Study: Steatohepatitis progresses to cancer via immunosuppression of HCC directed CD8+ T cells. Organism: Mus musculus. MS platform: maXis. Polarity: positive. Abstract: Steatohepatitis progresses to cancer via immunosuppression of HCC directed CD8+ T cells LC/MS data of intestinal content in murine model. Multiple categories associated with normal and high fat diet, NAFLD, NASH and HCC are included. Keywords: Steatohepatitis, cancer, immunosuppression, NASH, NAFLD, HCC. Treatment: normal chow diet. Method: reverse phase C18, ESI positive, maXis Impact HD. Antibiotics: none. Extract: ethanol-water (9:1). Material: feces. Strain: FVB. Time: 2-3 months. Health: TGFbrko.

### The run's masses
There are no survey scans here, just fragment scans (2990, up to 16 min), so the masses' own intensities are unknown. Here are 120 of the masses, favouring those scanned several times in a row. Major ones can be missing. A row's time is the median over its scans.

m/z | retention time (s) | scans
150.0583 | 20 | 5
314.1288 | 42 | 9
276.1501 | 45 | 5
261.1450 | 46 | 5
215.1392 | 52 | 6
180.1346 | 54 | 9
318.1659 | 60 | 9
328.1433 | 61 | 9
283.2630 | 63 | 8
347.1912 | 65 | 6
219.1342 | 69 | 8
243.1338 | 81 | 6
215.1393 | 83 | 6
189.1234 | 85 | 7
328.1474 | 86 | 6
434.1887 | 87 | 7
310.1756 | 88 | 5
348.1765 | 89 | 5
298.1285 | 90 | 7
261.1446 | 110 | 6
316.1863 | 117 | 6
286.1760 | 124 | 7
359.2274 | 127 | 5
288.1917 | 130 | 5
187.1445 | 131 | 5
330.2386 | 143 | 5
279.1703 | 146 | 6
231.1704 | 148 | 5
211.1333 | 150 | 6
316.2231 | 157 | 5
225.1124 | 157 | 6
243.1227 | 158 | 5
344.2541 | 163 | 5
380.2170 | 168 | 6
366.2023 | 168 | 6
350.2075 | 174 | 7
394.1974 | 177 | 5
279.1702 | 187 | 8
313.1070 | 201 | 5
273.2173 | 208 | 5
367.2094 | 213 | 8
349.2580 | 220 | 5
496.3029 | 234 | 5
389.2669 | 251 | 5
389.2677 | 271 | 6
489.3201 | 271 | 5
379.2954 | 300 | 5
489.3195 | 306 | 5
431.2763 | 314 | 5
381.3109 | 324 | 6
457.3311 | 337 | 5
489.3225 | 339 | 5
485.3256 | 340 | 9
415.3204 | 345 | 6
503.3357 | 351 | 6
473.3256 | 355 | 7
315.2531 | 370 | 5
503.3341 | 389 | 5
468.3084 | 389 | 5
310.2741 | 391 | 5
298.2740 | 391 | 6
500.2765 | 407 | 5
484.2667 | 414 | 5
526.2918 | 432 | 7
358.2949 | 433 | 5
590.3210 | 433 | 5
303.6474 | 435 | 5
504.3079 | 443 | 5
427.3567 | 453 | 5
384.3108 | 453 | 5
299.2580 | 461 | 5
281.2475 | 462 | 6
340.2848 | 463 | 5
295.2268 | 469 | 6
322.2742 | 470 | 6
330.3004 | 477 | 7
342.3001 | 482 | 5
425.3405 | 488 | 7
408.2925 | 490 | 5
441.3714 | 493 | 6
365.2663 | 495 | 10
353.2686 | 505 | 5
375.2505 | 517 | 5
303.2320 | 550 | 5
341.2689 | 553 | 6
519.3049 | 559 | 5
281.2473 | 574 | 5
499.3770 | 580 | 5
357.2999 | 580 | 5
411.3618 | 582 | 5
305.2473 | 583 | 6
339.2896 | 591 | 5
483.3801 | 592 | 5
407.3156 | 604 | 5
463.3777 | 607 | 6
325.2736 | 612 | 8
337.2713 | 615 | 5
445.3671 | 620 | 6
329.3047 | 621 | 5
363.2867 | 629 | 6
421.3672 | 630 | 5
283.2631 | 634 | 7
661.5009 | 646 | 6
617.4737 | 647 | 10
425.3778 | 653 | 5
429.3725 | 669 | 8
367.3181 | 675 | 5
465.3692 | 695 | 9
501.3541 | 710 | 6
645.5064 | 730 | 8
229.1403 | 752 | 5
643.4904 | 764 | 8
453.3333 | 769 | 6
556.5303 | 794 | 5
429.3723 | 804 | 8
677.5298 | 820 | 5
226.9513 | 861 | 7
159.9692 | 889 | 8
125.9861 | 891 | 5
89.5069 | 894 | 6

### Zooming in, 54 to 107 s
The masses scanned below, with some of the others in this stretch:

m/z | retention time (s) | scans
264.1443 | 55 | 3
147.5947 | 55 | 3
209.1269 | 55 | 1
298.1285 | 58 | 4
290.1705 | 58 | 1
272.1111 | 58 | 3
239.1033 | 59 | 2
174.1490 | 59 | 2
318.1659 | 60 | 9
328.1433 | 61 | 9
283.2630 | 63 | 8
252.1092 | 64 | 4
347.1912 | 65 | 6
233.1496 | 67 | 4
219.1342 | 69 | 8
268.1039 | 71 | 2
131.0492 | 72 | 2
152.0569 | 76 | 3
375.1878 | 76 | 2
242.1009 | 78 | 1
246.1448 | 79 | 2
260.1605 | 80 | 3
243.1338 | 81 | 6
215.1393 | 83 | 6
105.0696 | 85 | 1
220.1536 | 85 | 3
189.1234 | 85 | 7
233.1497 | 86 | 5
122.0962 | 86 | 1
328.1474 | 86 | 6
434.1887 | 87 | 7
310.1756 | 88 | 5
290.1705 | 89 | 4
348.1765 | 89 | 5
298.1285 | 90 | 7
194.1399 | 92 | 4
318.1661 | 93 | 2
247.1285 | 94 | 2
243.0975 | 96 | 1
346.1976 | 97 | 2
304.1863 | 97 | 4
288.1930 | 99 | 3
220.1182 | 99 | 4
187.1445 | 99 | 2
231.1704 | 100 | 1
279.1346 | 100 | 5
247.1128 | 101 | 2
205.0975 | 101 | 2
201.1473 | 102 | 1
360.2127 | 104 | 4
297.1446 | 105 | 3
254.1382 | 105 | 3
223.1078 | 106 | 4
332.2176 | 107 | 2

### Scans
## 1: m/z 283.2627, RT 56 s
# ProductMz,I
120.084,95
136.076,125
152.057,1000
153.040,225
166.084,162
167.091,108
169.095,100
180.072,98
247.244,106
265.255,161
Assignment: Ion formula probably C18H35O2+. Some main peaks are unassigned, so the spectrum may be mixed.

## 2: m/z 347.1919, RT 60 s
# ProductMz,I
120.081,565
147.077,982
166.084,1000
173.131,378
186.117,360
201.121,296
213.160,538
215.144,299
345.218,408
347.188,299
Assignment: Ion formula probably C14H27N4O6+. A better scan would help confirm this.

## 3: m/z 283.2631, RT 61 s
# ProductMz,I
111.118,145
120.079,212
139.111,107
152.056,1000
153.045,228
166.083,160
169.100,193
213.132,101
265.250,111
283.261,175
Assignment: Ion formula probably C18H35O2+. Some main peaks are unassigned, so the spectrum may be mixed.

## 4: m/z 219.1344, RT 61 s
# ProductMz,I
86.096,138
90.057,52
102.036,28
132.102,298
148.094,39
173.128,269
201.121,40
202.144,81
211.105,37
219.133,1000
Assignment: Ion C9H19N2O4+, likely [M+H]+ of C9H18N2O4; structure open. (p = 0.78). Class: Carboxylic acids and derivatives. A better scan would help confirm this.
Peak formulas, by exact mass: 86.096: C5H12N+; 132.102: C6H14NO2+ loss of C3H5NO2; 173.128: C8H17N2O2+ loss of CH2O2; 219.133: precursor
Candidates for C9H18N2O4 [M+H]+, with the chance of each: Serylleucine, CC(C)CC(NC(=O)C(N)CO)C(=O)O (10%); CC(C)CC(NC(=O)C(O)CN)C(=O)O (4%); not listed (86%)

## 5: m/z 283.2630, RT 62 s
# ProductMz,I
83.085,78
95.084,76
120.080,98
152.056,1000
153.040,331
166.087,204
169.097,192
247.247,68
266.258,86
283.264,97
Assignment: Ion formula probably C18H35O2+. Some main peaks are unassigned, so the spectrum may be mixed.

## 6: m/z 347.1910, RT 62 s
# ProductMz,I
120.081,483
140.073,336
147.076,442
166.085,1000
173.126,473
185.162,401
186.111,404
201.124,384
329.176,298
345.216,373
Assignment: Ion formula probably C14H27N4O6+. A better scan would help confirm this.

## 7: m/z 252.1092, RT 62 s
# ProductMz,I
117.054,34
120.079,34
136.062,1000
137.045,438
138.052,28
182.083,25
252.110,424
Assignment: [M+H]+ of C10H13N5O3; best candidate, uncertain: Deoxyadenosine, Nc1ncnc2c1ncn2C1CC(O)C(CO)O1. (p = 0.60).
Peak formulas, by exact mass: 136.062: C5H6N5+; 137.045: C5H5N4O+; 252.110: precursor
Candidates for C10H13N5O3 [M+H]+, with the chance of each: Deoxyadenosine, Nc1ncnc2c1ncn2C1CC(O)C(CO)O1 (60%); 5'-deoxyadenosine, CC1OC(n2cnc3c(N)ncnc32)C(O)C1O (4%); cordycepin, Nc1ncnc2c1ncn2C1OC(CO)CC1O (4%); not listed (32%)

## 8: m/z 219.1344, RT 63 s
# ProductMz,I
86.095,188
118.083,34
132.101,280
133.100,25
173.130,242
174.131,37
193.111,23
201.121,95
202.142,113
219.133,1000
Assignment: Ion C9H19N2O4+, likely [M+H]+ of C9H18N2O4; structure open.

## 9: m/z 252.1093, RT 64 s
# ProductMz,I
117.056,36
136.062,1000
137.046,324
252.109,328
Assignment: [M+H]+ of C10H13N5O3; best candidate, uncertain: Deoxyadenosine, Nc1ncnc2c1ncn2C1CC(O)C(CO)O1. (p = 0.60).
Peak formulas, by exact mass: 136.062: C5H6N5+; 137.046: C5H5N4O+; 252.109: precursor
Candidates for C10H13N5O3 [M+H]+, with the chance of each: Deoxyadenosine, Nc1ncnc2c1ncn2C1CC(O)C(CO)O1 (60%); 5'-deoxyadenosine, CC1OC(n2cnc3c(N)ncnc32)C(O)C1O (4%); cordycepin, Nc1ncnc2c1ncn2C1OC(CO)CC1O (4%); not listed (32%)

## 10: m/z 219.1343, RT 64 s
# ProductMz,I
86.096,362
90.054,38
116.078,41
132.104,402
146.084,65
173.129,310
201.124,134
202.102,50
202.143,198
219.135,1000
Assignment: The ion is C9H19N2O4+. (p = 0.98). Class: Carboxylic acids and derivatives. A better scan would help confirm this.
Peak formulas, by exact mass: 86.096: C5H12N+; 146.084: C9H10N2+•; 173.129: C8H17N2O2+ loss of CH2O2; 201.124: C9H17N2O3+ loss of H2O; 219.135: precursor

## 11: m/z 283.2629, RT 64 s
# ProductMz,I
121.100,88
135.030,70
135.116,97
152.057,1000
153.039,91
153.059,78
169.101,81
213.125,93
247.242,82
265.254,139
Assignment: Ion formula probably C18H35O2+. Some main peaks are unassigned, so the spectrum may be mixed.

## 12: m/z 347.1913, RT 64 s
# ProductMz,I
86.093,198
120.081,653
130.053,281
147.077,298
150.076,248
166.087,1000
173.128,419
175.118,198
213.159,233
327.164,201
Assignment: Ion formula probably C14H27N4O6+. A better scan would help confirm this. (p = 0.67).
Peak formulas, by exact mass: 120.081: C8H10N+; 130.053: C8H6N2+•; 147.077: C5H11N2O3+; 150.076: C5H12NO4+; 166.087: C9H12NO2+; 173.128: C8H17N2O2+

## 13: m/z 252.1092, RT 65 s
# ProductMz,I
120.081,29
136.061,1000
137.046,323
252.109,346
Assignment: [M+H]+ of C10H13N5O3; best candidate, uncertain: Deoxyadenosine, Nc1ncnc2c1ncn2C1CC(O)C(CO)O1. (p = 0.60).
Peak formulas, by exact mass: 136.061: C5H6N5+; 137.046: C5H5N4O+; 252.109: precursor
Candidates for C10H13N5O3 [M+H]+, with the chance of each: Deoxyadenosine, Nc1ncnc2c1ncn2C1CC(O)C(CO)O1 (60%); 5'-deoxyadenosine, CC1OC(n2cnc3c(N)ncnc32)C(O)C1O (4%); cordycepin, Nc1ncnc2c1ncn2C1OC(CO)CC1O (4%); not listed (32%)

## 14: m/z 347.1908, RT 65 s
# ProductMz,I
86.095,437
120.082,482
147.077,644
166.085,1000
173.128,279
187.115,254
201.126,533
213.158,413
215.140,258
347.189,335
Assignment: Ion formula probably C14H27N4O6+. A better scan would help confirm this.

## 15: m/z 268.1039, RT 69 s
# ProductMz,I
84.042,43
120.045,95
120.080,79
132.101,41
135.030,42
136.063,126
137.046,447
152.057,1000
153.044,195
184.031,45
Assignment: Ion C10H14N5O4+, likely [M+H]+ of C10H13N5O4; structure open. (p = 0.93).
Peak formulas, by exact mass: 120.080: C8H10N+; 135.030: C5H3N4O+; 136.063: C7H8N2O+•; 137.046: C5H5N4O+; 152.057: C5H6N5O+

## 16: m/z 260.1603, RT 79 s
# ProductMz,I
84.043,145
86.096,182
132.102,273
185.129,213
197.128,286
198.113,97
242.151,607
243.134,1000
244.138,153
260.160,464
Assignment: Ion C11H22N3O4+, likely [M+H]+ of C11H21N3O4; structure open. (p = 0.94). Class: Carboxylic acids and derivatives.
Peak formulas, by exact mass: 86.096: C5H12N+; 132.102: C6H14NO2+; 185.129: C9H17N2O2+ loss of C2H5NO2; 197.128: C10H17N2O2+ loss of CH5NO2; 198.113: C10H16NO3+ loss of CH6N2O; 242.151: C11H20N3O3+ loss of H2O; 243.134: C11H19N2O4+ loss of NH3; 260.160: precursor
Candidates for C11H21N3O4 [M+H]+, with the chance of each: Gln-Ile, CCC(C)C(NC(=O)C(N)CCC(N)=O)C(=O)O (10%); Gln-Leu, CC(C)CC(NC(=O)C(N)CCC(N)=O)C(=O)O (6%); not listed (84%)

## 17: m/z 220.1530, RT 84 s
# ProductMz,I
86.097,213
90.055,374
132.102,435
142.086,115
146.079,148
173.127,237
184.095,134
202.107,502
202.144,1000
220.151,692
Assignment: [M+H]+ of C10H21NO4; best candidate, uncertain: Miglustat, CCCCN1CC(O)C(O)C(O)C1CO. A better scan would help confirm this. (p = 0.53).
Peak formulas, by exact mass: 86.097: C5H12N+; 90.055: C3H8NO2+; 132.102: C6H14NO2+ loss of C4H8O2; 142.086: C7H12NO2+; 202.144: C10H20NO3+ loss of H2O
Candidates for C10H21NO4 [M+H]+, with the chance of each: Miglustat, CCCCN1CC(O)C(O)C(O)C1CO (53%); 2-(hydroxymethyl)-5-(1-hydroxypentyl)pyrrolidine-3,4-diol, CCCCC(O)C1NC(CO)C(O)C1O (4%); 2-butyl-6-(hydroxymethyl)piperidine-3,4,5-triol, CCCCC1NC(CO)C(O)C(O)C1O (3%); not listed (40%)

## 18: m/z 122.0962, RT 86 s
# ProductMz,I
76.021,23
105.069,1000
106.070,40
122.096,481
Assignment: The ion is C8H12N+. (p = 1.00). Class: Benzene and substituted derivatives.
Peak formulas, by exact mass: 105.069: C8H9+ loss of NH3; 122.096: precursor

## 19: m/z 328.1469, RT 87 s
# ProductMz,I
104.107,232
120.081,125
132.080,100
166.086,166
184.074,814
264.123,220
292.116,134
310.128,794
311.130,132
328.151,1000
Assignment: Low-mass fragments fit 120.081 C8H10N+, 104.107 C5H14NO+. Often a marker: 120.081 (phenylalanine immonium), 104.107 (choline); isomers are possible. Formula: undetermined. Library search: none.

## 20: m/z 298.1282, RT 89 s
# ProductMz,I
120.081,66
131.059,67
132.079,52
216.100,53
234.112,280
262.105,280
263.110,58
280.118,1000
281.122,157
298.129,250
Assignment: Ion C14H20NO6+, likely [M+H]+ of C14H19NO6; structure open. (p = 0.93). Class: Carboxylic acids and derivatives.
Peak formulas, by exact mass: 120.081: C8H10N+; 234.112: C13H16NO3+ loss of CH2O2 + H2O; 280.118: C14H18NO5+ loss of H2O; 298.129: precursor
Candidates for C14H19NO6 [M+H]+, with the chance of each: O=C(O)C(Cc1ccccc1)NCC1(O)OCC(O)C1O (24%); O=C(O)C(Cc1ccccc1)NCC(=O)C(O)C(O)CO (19%); not listed (57%)

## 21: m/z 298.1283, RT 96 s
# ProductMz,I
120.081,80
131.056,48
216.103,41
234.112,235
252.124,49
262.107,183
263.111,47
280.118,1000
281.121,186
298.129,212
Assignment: Ion C14H20NO6+, likely [M+H]+ of C14H19NO6; structure open. (p = 0.94). Class: Carboxylic acids and derivatives.
Peak formulas, by exact mass: 120.081: C8H10N+; 216.103: C13H14NO2+; 234.112: C13H16NO3+ loss of CH2O2 + H2O; 252.124: C13H18NO4+ loss of CH2O2; 262.107: C14H16NO4+ loss of 2 H2O; 280.118: C14H18NO5+ loss of H2O; 298.129: precursor
Candidates for C14H19NO6 [M+H]+, with the chance of each: O=C(O)C(Cc1ccccc1)NCC1(O)OCC(O)C1O (24%); O=C(O)C(Cc1ccccc1)NCC(=O)C(O)C(O)CO (19%); not listed (57%)

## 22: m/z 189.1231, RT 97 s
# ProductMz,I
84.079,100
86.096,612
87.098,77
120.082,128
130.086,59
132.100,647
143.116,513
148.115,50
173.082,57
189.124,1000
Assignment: The ion is C8H17N2O3+. A better scan would help confirm this.

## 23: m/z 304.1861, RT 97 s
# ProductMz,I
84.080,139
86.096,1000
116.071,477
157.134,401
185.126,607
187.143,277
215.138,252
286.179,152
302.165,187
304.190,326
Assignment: Ion formula probably C13H26N3O5+. (p = 0.61).
Peak formulas, by exact mass: 84.080: C5H10N+; 86.096: C5H12N+; 116.071: C5H10NO2+; 157.134: C8H17N2O+; 304.190: precursor
Candidates for C13H25N3O5 [M+H]+, with the chance of each: Ala-Leu-Thr, CC(C)CC(NC(=O)C(C)N)C(=O)NC(C(=O)O)C(C)O (8%); Ala-Ile-Thr, CCC(C)C(NC(=O)C(C)N)C(=O)NC(C(=O)O)C(C)O (3%); Leu-Ala-Thr, CC(C)CC(N)C(=O)NC(C)C(=O)NC(C(=O)O)C(C)O (3%); not listed (86%)

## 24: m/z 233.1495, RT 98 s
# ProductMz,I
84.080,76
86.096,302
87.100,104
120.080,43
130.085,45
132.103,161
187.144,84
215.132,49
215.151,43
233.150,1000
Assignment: Ion C10H21N2O4+, likely [M+H]+ of C10H20N2O4; structure open. (p = 0.87). Class: Carboxylic acids and derivatives.
Peak formulas, by exact mass: 84.080: C5H10N+; 86.096: C5H12N+; 120.080: C8H10N+; 132.103: C6H14NO2+; 187.144: C9H19N2O2+ loss of CH2O2; 233.150: precursor
Candidates for C10H20N2O4 [M+H]+, with the chance of each: 2-[(3-amino-2-hydroxybutanoyl)amino]-4-methylpentanoic acid, CC(C)CC(NC(=O)C(O)C(C)N)C(=O)O (14%); not listed (86%)

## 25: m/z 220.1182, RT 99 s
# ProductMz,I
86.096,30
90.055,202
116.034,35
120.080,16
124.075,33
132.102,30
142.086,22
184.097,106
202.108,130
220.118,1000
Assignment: [M+H]+ of C9H17NO5. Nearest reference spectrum pantothenic acid, C(=O)(NCCC(=O)O)C(O)C(C)(C)CO; the fit is partial, so an isomer is as likely.
Peak formulas, by exact mass: 90.055: C3H8NO2+; 116.034: C4H6NO3+; 124.075: C7H10NO+; 142.086: C7H12NO2+ loss of C2H6O3; 184.097: C9H14NO3+ loss of 2 H2O; 202.108: C9H16NO4+ loss of H2O; 220.118: precursor

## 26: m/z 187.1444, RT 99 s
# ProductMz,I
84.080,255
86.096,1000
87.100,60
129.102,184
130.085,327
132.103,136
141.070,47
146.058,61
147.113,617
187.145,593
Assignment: Ion C9H19N2O2+, likely [M+H]+ of C9H18N2O2; structure open. A better scan would help confirm this. (p = 0.80).
Peak formulas, by exact mass: 84.080: C5H10N+; 86.096: C5H12N+; 129.102: C6H13N2O+ loss of C3H6O; 147.113: C6H15N2O2+ loss of C3H4; 187.145: precursor

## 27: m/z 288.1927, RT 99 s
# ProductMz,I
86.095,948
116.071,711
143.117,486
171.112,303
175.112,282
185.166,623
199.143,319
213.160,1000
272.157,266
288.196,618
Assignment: Precursor loses C2H5NO2 to 213.160. Low-mass fragments fit 116.071 C5H10NO2+. Formula: undetermined. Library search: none.

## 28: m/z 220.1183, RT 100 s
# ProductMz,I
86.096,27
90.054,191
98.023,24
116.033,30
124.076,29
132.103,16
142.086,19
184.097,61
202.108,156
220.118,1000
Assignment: pantothenic acid, C9H17NO5, [M+H]+, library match (level 2). SMILES CC(C)(CO)C(O)C(=O)NCCC(=O)O. Class: Organooxygen compounds.
Peak formulas, by exact mass: 90.054: C3H8NO2+; 124.076: C7H10NO+; 142.086: C7H12NO2+ loss of C2H6O3; 184.097: C9H14NO3+ loss of 2 H2O; 202.108: C9H16NO4+ loss of H2O; 220.118: precursor

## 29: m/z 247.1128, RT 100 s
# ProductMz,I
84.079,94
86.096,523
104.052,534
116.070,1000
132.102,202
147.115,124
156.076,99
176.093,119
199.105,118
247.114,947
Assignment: Low-mass fragments fit 132.102 C6H14NO2+. Formula: undetermined. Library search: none.

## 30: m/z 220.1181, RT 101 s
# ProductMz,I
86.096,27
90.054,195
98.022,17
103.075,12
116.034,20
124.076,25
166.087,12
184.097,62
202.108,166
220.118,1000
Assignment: pantothenic acid, C9H17NO5, [M+H]+, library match (level 2). SMILES CC(C)(CO)C(O)C(=O)NCCC(=O)O.
Peak formulas, by exact mass: 90.054: C3H8NO2+; 103.075: C5H11O2+; 116.034: C4H6NO3+; 124.076: C7H10NO+; 184.097: C9H14NO3+ loss of 2 H2O; 202.108: C9H16NO4+ loss of H2O; 220.118: precursor

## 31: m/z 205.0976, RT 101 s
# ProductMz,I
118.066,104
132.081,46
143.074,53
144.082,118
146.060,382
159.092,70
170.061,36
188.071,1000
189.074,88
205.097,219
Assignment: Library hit: Tryptophan; C11H12N2O2; [M+H]+; c1ccc2c(CC(N)C(=O)O)c[nH]c2c1. Could also be O=C(O)CNCc1c[nH]c2ccccc12. (Indoles and derivatives).
Peak formulas, by exact mass: 118.066: C8H8N+ loss of C3H5NO2; 132.081: C9H10N+ loss of C2H3NO2; 144.082: C10H10N+ loss of CH3NO2; 146.060: C9H8NO+ loss of C2H5NO; 159.092: C10H11N2+ loss of CH2O2; 188.071: C11H10NO2+ loss of NH3; 205.097: precursor

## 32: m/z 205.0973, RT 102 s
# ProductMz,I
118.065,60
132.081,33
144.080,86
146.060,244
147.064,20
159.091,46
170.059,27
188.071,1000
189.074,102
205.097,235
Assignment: Neutral formula C11H12N2O2 ([M+H]+); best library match Tryptophan, SMILES NC(Cc1c[nH]c2ccccc12)C(=O)O. Could also be O=C(O)CNCc1c[nH]c2ccccc12.
Peak formulas, by exact mass: 118.065: C8H8N+ loss of C3H5NO2; 132.081: C9H10N+ loss of C2H3NO2; 144.080: C10H10N+ loss of CH3NO2; 146.060: C9H8NO+ loss of C2H5NO; 159.091: C10H11N2+ loss of CH2O2; 170.059: C11H8NO+ loss of H2O + NH3; 188.071: C11H10NO2+ loss of NH3; 205.097: precursor

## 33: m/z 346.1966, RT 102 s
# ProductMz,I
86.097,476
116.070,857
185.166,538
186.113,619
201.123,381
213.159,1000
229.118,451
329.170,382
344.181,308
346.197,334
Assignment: Ion C15H28N3O6+, likely [M+H]+ of C15H27N3O6; structure open. (p = 0.93).
Peak formulas, by exact mass: 86.097: C5H12N+; 116.070: C5H10NO2+; 185.166: C10H21N2O+; 186.113: C9H16NO3+; 201.123: C9H17N2O3+; 213.159: C11H21N2O2+; 229.118: C10H17N2O4+; 329.170: C15H25N2O6+ loss of NH3; 346.197: precursor

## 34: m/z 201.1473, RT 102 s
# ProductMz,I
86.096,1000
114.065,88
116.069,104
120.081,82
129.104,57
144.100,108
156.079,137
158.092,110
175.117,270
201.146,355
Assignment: Low-mass fragments fit 158.092 C6H12N3O2+. Formula: undetermined. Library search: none.

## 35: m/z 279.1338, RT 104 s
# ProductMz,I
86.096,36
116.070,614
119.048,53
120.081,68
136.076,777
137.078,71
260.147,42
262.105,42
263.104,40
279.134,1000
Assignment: C14H18N2O4, [M+H]+: tyrosyl-proline or an isomer (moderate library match). NC(Cc1ccc(O)cc1)C(=O)N1CCCC1C(=O)O. Class: Carboxylic acids and derivatives.
Peak formulas, by exact mass: 86.096: C5H12N+; 116.070: C5H10NO2+; 120.081: C8H10N+; 136.076: C8H10NO+; 263.104: C13H15N2O4+ loss of CH4; 279.134: precursor

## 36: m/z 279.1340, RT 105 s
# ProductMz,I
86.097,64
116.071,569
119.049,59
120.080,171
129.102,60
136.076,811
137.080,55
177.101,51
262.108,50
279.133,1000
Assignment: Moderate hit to tyrosyl-proline, NC(Cc1ccc(O)cc1)C(=O)N1CCCC1C(=O)O; C14H18N2O4 as [M+H]+. The formula is firmer than the structure. Compound class: Organic acids and derivatives > Carboxylic acids and derivatives.
Peak formulas, by exact mass: 86.097: C5H12N+; 116.071: C5H10NO2+; 119.049: C8H7O+; 120.080: C8H10N+; 136.076: C8H10NO+; 262.108: C14H16NO4+ loss of NH3; 279.133: precursor

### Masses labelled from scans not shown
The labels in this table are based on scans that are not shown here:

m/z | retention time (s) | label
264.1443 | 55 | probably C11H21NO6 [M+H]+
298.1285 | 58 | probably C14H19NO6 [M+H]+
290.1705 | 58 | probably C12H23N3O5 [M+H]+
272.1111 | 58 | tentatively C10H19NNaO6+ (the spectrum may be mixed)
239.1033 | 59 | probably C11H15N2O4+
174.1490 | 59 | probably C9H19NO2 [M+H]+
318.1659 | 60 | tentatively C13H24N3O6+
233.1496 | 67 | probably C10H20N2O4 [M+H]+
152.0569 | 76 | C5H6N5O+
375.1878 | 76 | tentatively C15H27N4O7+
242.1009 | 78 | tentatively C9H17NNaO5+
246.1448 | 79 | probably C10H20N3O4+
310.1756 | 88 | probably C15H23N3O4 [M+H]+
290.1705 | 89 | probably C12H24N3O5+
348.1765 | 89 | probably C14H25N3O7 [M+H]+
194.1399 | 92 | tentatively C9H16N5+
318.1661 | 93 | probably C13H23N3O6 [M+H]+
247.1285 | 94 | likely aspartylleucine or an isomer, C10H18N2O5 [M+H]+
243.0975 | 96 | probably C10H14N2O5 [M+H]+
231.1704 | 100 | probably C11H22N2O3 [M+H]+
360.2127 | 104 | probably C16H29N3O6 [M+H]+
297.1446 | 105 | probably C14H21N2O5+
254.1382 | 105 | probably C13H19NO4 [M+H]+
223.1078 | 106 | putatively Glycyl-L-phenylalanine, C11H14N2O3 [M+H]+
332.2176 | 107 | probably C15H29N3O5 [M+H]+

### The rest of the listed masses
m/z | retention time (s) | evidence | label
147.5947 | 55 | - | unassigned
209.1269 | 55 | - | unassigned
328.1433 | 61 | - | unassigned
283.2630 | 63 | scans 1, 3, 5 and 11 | tentatively C18H35O2+ (the spectrum may be mixed)
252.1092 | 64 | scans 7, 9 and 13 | tentatively Deoxyadenosine, C10H13N5O3 [M+H]+
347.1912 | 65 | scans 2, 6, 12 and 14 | tentatively C14H27N4O6+
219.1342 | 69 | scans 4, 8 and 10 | probably C9H18N2O4 [M+H]+
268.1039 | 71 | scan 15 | probably C10H13N5O4 [M+H]+
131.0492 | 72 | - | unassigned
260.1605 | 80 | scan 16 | probably C11H21N3O4 [M+H]+
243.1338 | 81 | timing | probably [M+H-NH3]+ of the molecule that gives 260.1605 (C11H21N3O4)
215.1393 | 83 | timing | probably [M+H-H2O]+ of the molecule that gives 233.1497 (C10H20N2O4)
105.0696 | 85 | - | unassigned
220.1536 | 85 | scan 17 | tentatively Miglustat, C10H21NO4 [M+H]+
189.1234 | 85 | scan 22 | probably C8H17N2O3+
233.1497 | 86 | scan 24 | probably C10H20N2O4 [M+H]+
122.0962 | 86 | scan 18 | C8H12N+
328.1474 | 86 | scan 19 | unassigned
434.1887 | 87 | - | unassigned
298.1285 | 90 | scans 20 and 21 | probably C14H19NO6 [M+H]+
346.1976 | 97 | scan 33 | probably C15H27N3O6 [M+H]+
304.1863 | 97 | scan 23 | tentatively C13H26N3O5+
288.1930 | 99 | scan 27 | unassigned
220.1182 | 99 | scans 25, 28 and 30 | putatively pantothenic acid, C9H17NO5 [M+H]+
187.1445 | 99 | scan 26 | probably C9H18N2O2 [M+H]+
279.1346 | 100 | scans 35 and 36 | tentatively tyrosyl-proline or an isomer, C14H18N2O4 [M+H]+
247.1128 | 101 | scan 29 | unassigned
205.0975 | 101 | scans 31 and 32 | putatively Tryptophan or an isomer, C11H12N2O2 [M+H]+
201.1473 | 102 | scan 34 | unassigned

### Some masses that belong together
- At 80 s, 2 masses probably come from one molecule, C11H21N3O4: 260.1605 [M+H]+ and 243.1338 [M+H-NH3]+.
- At 86 s, 2 masses probably come from one molecule, C10H20N2O4: 233.1497 [M+H]+ and 215.1393 [M+H-H2O]+.